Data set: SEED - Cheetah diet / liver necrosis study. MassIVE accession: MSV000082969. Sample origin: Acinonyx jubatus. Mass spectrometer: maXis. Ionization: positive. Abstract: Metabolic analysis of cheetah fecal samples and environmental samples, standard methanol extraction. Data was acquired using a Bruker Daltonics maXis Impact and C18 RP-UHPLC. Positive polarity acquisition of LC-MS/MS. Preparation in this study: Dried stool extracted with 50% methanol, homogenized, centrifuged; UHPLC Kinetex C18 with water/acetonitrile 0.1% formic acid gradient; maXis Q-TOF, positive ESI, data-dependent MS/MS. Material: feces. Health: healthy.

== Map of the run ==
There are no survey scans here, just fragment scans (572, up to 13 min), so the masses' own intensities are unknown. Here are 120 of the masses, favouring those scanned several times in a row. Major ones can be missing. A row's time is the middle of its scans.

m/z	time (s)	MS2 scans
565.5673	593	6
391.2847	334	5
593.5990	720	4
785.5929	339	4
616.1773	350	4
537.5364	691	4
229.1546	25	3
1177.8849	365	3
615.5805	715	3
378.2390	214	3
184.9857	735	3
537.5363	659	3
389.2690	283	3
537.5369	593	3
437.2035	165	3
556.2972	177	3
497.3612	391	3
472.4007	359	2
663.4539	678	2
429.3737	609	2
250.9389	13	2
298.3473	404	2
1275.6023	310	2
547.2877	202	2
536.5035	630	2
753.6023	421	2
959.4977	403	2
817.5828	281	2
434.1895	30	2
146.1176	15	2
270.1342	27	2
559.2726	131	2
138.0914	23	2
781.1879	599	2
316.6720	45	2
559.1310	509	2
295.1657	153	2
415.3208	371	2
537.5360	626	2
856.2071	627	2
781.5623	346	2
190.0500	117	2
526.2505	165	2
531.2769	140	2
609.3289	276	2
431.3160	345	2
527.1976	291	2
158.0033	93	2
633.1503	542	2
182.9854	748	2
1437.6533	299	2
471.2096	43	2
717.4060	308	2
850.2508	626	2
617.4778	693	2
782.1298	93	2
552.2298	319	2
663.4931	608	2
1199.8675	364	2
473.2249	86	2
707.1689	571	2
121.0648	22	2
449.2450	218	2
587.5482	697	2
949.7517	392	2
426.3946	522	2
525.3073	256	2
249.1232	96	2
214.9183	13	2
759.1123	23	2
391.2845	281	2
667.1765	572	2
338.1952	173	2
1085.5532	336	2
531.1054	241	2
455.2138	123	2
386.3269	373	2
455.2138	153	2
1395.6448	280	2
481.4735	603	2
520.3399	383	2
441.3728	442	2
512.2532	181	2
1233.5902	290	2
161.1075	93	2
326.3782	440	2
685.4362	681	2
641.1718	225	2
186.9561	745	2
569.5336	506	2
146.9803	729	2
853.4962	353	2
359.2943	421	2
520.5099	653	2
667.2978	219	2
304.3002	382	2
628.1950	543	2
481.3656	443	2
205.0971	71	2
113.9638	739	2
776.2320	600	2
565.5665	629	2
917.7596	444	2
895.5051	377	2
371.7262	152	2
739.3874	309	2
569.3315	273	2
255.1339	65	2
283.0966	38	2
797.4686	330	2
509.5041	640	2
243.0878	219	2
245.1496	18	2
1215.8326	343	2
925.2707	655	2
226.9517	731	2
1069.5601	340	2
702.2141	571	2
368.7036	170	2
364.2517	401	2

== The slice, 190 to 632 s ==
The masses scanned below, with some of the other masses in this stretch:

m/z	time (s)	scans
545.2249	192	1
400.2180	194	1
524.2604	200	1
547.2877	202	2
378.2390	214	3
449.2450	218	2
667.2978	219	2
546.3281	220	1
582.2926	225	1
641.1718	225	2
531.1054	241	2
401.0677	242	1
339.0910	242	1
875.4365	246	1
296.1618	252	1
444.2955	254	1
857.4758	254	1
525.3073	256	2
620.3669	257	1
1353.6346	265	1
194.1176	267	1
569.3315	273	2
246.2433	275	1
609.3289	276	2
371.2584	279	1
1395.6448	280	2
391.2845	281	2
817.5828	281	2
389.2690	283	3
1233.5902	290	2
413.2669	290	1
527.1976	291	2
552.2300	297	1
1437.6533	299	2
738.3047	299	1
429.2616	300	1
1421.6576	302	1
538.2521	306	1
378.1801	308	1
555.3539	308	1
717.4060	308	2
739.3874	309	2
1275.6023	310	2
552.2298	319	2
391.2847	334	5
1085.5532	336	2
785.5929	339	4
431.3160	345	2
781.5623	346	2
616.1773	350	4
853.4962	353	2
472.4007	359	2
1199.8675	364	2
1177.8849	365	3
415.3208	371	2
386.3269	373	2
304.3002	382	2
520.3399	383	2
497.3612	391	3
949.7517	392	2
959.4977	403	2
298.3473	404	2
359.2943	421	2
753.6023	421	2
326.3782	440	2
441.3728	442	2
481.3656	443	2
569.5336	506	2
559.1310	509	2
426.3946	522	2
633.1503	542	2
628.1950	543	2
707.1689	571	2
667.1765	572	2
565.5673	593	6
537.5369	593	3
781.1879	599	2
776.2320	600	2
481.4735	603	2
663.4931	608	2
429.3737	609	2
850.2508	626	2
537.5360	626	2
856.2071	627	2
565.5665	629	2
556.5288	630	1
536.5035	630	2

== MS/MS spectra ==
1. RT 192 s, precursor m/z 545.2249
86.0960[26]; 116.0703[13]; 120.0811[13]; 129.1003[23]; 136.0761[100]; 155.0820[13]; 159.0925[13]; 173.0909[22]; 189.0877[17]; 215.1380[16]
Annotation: Ion C26H33N4O9+, likely [M+H]+ of C26H32N4O9; structure open. This scan alone may not settle the call.
Fragment ions: 189.0877 C7H13N2O4+ | 159.0925 C10H11N2+ | 155.0820 C7H11N2O2+ | 136.0761 C8H10NO+ | 120.0811 C8H10N+ | 116.0703 C5H10NO2+ | 86.0960 C5H12N+
Possible structures for C26H32N4O9 [M+H]+ (probability): NC(CCC(=O)O)C(=O)NC(CO)C(=O)NC(Cc1ccc(O)cc1)C(=O)NC(Cc1ccccc1)C(=O)O (in silico): 17% | none of these: 83%

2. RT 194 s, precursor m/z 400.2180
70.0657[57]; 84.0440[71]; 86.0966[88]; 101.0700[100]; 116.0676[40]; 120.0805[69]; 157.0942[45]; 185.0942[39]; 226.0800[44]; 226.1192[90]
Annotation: Ion formula probably C17H30N5O6+. May be an in-source fragment.
Fragment ions: 226.1192 C10H16N3O3+ | 185.0942 C11H11N3+• | 120.0805 C8H10N+ | 86.0966 C5H12N+ | 84.0440 C4H6NO+ | 70.0657 C4H8N+

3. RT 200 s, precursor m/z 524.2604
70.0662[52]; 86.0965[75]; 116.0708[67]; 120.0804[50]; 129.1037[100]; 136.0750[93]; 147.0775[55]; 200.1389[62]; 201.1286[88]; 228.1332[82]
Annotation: Fragments with one fitting formula: 120.0804 C8H10N+, 116.0708 C5H10NO2+, 86.0965 C5H12N+. Often a marker: 120.0804 (phenylalanine immonium), 86.0965 (leucine or isoleucine immonium); isomers are possible.

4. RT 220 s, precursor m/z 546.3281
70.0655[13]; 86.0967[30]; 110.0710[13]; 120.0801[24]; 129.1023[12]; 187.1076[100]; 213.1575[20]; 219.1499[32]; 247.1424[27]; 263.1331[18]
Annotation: Ion C28H44N5O6+, likely [M+H]+ of C28H43N5O6; structure open. Class: Polypeptides. This scan alone may not settle the call.
Fragment ions: 219.1499 C13H19N2O+ | 187.1076 C8H15N2O3+ | 129.1023 C6H13N2O+ | 120.0801 C8H10N+ | 110.0710 C5H8N3+ | 86.0967 C5H12N+ | 70.0655 C4H8N+

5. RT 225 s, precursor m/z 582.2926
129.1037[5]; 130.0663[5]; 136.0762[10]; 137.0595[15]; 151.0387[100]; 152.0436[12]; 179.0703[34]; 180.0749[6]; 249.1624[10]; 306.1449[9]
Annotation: Ion C30H40N5O7+, likely [M+H]+ of C30H39N5O7; structure open. Class: Polypeptides. This scan alone may not settle the call.
Fragment ions: 306.1449 C15H20N3O4+ | 179.0703 C10H11O3+ | 151.0387 C8H7O3+ | 137.0595 C8H9O2+ | 136.0762 C8H10NO+
Possible structures for C30H39N5O7 [M+H]+ (probability): CCC(C)C(NC(=O)C(N)Cc1ccc(O)cc1)C(=O)NC(C(=O)NC(Cc1c[nH]c2ccccc12)C(=O)O)C(C)O (in silico): 7% | CC(C)CC(NC(=O)C(N)Cc1ccc(O)cc1)C(=O)NC(C(=O)NC(Cc1c[nH]c2ccccc12)C(=O)O)C(C)O (in silico): 5% | none of these: 88%

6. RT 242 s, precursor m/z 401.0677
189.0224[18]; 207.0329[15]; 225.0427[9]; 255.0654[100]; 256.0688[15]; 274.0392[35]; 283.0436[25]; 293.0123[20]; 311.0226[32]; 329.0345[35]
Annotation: Likely siloxane background ion. This scan alone may not settle the call.

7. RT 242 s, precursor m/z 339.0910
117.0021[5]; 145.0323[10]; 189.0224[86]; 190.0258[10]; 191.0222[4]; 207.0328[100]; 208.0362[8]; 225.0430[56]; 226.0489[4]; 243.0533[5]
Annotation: Likely siloxane background ion.

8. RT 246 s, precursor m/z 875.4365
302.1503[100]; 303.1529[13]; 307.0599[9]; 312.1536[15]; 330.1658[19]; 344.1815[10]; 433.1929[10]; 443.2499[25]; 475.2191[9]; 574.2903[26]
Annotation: Ion formula probably C41H63N8O11S+.
Fragment ions: 344.1815 C15H26N3O6+ | 330.1658 C14H24N3O6+ | 312.1536 C18H22N3S+

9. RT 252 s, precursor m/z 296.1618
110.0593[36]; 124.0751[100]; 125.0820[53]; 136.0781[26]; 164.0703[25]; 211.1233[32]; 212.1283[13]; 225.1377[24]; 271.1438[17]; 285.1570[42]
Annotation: Fragments with one fitting formula: 125.0820 C5H9N4+.

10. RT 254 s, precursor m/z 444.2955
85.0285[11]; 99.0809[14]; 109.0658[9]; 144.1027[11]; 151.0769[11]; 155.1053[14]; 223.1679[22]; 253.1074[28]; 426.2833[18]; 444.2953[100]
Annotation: Ion formula probably C23H42NO7+. This scan alone may not settle the call.

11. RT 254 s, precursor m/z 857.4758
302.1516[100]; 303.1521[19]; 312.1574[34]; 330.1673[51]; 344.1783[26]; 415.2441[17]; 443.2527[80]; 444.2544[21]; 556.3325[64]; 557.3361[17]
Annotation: Ion formula probably C42H65N8O11+.
Fragment ions: 344.1783 C10H26N5O8+ | 330.1673 C15H20N7O2+ | 312.1574 C15H18N7O+ | 302.1516 C18H22O4+•

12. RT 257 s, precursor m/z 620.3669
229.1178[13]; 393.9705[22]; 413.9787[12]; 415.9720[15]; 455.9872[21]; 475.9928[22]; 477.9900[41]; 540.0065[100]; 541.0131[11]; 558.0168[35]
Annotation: Ion formula probably C31H50N5O8+. This scan alone may not settle the call. Much of the strong signal is not assigned to this ion.

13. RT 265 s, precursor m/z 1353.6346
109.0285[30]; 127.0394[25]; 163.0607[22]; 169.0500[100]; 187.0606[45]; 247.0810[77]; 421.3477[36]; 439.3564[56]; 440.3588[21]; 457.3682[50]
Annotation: Ion C63H101O31+, likely [M+H]+ of C63H100O31; structure open.
Fragment ions: 457.3682 C30H49O3+ | 439.3564 C30H47O2+ | 421.3477 C30H45O+ | 247.0810 C10H15O7+ | 187.0606 C8H11O5+ | 169.0500 C8H9O4+ | 163.0607 C6H11O5+ | 127.0394 C6H7O3+ | 109.0285 C6H5O2+
Possible structures for C63H100O31 [M+H]+ (probability): CC(=O)OCC1OC(OC2C(O)COC(OC3C(O)C(C)(C)CC4C5=CCC6C7(C)CCC(OC8OC(C(=O)O)C(O)C(O)C8OC8OC(CO)C(O)C(O)C8OC8OC(CO)C(O)C(O)C8O)C(C)(CO)C7CCC6(C)C5(C)CCC43C)C2O)C(O)C(O)C1OC(C)=O (in silico): 7% | CC(=O)OCC1OC(OC2C(O)COC(OC3C(O)C(C)(C)CC4C5=CCC6C7(C)CCC(OC8OC(C(=O)O)C(O)C(O)C8OC8OC(CO)C(O)C(O)C8OC8OC(CO)C(O)C(O)C8O)C(C)(CO)C7CCC6(C)C5(C)CCC43C)C2O)C(O)C(OC(C)=O)C1O (in silico): 5% | none of these: 88%

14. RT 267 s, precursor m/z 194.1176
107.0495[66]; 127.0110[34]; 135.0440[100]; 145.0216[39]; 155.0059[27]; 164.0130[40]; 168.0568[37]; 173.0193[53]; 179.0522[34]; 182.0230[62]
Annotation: Ion formula C11H16NO2+; adduct and structure open. Much of the strong signal is not assigned to this ion.

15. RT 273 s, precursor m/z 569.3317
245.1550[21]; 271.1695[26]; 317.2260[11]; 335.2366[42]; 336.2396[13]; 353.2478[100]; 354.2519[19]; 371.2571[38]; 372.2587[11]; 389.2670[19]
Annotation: Ion C30H49O10+, likely [M+H]+ of C30H48O10; structure open. Much of the strong signal is not assigned to this ion.

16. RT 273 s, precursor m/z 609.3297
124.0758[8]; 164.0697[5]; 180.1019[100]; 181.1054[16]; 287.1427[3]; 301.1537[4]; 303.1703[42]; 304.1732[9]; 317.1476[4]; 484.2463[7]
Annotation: Ion C33H45N4O7+, likely [M+H]+ of C33H44N4O7; structure open.
Fragment ions: 303.1703 C17H23N2O3+ | 180.1019 C10H14NO2+ | 124.0758 C7H10NO+

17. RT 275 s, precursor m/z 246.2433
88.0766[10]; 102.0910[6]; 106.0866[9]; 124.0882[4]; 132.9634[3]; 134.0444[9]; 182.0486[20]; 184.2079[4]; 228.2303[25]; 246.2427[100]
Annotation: Ion formula probably C14H32NO2+. This scan alone may not settle the call.

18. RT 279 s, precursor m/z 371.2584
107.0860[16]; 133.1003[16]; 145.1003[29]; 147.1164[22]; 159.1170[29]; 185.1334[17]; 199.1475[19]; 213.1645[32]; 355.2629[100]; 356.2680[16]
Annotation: Ion formula C24H35O3+; adduct and structure open.
Fragment ions: 213.1645 C16H21+ | 199.1475 C15H19+ | 185.1334 C14H17+ | 159.1170 C12H15+ | 147.1164 C11H15+ | 145.1003 C11H13+ | 133.1003 C10H13+ | 107.0860 C8H11+

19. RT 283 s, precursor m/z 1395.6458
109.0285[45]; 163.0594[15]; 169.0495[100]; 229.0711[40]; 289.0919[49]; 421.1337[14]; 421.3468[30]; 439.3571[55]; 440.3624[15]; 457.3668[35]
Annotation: Fragments with one fitting formula: 169.0495 C8H9O4+, 109.0285 C6H5O2+.

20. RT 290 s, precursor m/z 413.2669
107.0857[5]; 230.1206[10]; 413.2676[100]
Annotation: Ion formula probably C24H38NaO4+. This scan alone may not settle the call.

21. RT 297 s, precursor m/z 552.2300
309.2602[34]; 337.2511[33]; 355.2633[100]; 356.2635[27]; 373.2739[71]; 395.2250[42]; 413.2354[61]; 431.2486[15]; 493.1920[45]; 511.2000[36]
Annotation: No confident match or formula.

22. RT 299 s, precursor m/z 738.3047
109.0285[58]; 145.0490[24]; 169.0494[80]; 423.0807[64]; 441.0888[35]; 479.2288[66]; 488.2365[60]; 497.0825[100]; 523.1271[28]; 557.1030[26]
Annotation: Fragments with one fitting formula: 169.0494 C8H9O4+, 109.0285 C6H5O2+.

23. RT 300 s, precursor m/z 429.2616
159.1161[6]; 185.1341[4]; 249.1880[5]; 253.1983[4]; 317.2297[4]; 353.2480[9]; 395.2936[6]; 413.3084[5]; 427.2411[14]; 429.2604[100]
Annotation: Ion formula probably C24H38NaO5+.

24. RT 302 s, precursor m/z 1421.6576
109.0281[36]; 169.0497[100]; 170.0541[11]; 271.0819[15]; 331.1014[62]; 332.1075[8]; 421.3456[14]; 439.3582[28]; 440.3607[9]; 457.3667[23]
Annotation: Fragments with one fitting formula: 169.0497 C8H9O4+, 109.0281 C6H5O2+.

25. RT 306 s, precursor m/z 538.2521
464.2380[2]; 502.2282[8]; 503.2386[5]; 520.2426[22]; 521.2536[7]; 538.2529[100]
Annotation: Ion formula probably C30H34F2N3O4+. This scan alone may not settle the call.

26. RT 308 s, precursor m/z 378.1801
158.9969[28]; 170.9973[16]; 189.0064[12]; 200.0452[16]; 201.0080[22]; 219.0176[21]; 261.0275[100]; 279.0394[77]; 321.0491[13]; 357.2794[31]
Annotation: No confident match or formula.

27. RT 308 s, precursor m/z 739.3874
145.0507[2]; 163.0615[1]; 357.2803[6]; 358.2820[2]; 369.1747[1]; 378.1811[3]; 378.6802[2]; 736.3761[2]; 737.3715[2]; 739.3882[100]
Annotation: Ion formula probably C36H60NaO14+.

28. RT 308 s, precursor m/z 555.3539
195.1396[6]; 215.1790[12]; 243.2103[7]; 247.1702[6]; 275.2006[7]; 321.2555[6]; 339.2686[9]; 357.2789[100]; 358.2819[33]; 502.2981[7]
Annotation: Ion C30H51O9+, likely [M+H]+ of C30H50O9; structure open. This scan alone may not settle the call.
Fragment ions: 357.2789 C24H37O2+ | 275.2006 C18H27O2+ | 247.1702 C16H23O2+ | 243.2103 C18H27+ | 215.1790 C16H23+
Possible structures for C30H50O9 [M+H]+ (probability): CC(CCC(=O)O)C1CCC2C3CCC4CC(OC5OC(CO)C(O)C(O)C5O)CCC4(C)C3CC(O)C12C: 20% | chenodeoxycholic acid-3-O-glucoside, CC(CCC(=O)O)C1CCC2C3C(O)CC4CC(OC5OC(CO)C(O)C(O)C5O)CCC4(C)C3CCC12C: 13% | CC(CCC(=O)O)C1CCC2C3CC(OC4OC(CO)C(O)C(O)C4O)C4CC(O)CCC4(C)C3CCC12C: 8% | none of these: 59%

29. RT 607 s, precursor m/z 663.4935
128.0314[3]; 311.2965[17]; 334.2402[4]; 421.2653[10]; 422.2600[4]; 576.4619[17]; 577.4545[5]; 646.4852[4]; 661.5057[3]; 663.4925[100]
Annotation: Ion formula probably C36H68N2NaO7+.

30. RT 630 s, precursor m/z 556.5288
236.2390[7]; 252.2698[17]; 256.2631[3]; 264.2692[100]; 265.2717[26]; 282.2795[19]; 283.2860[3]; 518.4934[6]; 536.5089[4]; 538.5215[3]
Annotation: Tentatively the lipid Cer 34:0;O3 (C34H69NO4, [M+H]+).
Fragment ions: 282.2795 C18H36NO+ | 264.2692 C18H34N+

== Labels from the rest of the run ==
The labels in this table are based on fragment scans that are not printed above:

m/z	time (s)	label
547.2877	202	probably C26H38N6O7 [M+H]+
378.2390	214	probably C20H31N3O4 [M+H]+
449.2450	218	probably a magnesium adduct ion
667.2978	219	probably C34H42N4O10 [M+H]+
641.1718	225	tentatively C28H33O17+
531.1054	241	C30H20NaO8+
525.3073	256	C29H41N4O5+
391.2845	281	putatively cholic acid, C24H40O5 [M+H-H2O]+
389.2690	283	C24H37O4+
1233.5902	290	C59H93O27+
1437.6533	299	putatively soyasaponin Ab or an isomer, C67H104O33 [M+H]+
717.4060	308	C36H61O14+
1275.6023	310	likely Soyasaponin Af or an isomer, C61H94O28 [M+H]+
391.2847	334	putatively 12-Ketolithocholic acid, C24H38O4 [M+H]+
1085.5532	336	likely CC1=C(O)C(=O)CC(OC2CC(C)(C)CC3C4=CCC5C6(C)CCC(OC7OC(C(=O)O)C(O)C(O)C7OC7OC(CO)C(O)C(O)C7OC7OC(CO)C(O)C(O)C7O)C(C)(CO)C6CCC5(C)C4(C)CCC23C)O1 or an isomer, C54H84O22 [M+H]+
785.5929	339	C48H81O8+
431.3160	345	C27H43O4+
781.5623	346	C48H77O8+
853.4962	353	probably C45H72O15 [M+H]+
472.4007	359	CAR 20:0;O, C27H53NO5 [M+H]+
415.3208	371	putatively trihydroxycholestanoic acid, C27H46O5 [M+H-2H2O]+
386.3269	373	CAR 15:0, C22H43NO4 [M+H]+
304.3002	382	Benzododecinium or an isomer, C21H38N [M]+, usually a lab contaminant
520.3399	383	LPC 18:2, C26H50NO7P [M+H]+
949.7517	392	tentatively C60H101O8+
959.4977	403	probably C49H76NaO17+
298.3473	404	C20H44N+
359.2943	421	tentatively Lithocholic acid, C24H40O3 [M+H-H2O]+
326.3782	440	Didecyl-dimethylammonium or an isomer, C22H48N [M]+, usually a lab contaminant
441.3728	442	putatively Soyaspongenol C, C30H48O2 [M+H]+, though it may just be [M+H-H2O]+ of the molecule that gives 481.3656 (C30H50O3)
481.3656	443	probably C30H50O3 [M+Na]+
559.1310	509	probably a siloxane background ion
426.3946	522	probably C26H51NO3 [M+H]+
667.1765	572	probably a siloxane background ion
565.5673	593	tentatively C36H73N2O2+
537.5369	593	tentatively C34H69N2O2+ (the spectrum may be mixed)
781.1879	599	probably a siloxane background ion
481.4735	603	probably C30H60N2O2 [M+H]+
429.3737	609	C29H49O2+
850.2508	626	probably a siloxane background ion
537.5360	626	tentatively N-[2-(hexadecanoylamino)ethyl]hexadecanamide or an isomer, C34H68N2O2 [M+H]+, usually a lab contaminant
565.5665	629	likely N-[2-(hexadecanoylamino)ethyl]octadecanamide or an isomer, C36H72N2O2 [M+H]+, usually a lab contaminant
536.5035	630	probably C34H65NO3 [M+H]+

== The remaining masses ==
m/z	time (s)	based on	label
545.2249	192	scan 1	probably C26H32N4O9 [M+H]+
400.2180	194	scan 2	tentatively C17H30N5O6+
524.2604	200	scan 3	unknown
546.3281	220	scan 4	probably C28H43N5O6 [M+H]+
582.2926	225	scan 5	probably C30H39N5O7 [M+H]+
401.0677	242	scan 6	probably a siloxane background ion
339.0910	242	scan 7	probably a siloxane background ion
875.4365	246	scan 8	tentatively C41H63N8O11S+
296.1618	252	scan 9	unknown
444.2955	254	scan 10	tentatively C23H42NO7+
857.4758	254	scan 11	tentatively C42H65N8O11+
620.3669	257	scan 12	tentatively C31H50N5O8+ (the spectrum may be mixed)
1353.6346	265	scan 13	probably C63H100O31 [M+H]+
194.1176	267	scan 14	probably C11H16NO2+ (the spectrum may be mixed)
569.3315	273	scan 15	probably C30H48O10 [M+H]+ (the spectrum may be mixed)
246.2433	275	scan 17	tentatively C14H32NO2+
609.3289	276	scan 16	probably C33H44N4O7 [M+H]+
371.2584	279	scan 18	C24H35O3+
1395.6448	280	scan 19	unknown
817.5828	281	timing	probably [2M+H]+ of the molecule that gives 391.2845 (putatively cholic acid)
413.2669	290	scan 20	tentatively C24H38NaO4+
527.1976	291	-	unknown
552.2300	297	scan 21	unknown
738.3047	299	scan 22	unknown
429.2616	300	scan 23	tentatively C24H38NaO5+
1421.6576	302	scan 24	unknown
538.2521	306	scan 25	tentatively C30H34F2N3O4+
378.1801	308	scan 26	unknown
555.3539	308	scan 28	probably C30H50O9 [M+H]+
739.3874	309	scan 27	tentatively C36H60NaO14+
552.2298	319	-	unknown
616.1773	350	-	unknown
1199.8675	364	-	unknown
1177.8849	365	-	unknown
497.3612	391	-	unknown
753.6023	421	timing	probably [2M+H]+ of the molecule that gives 359.2943 (tentatively Lithocholic acid)
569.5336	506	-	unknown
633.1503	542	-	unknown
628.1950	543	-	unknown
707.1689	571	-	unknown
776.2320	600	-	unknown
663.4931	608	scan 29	tentatively C36H68N2NaO7+
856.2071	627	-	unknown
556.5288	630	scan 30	tentatively Cer 34:0;O3, C34H69NO4 [M+H]+

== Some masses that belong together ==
- At 281 s, 2 masses probably come from one molecule, putatively cholic acid (C24H40O5): 391.2845 [M+H-H2O]+ and 817.5828 [2M+H]+.
- At 421 s, 2 masses probably come from one molecule, tentatively Lithocholic acid (C24H40O3): 359.2943 [M+H-H2O]+ and 753.6023 [2M+H]+.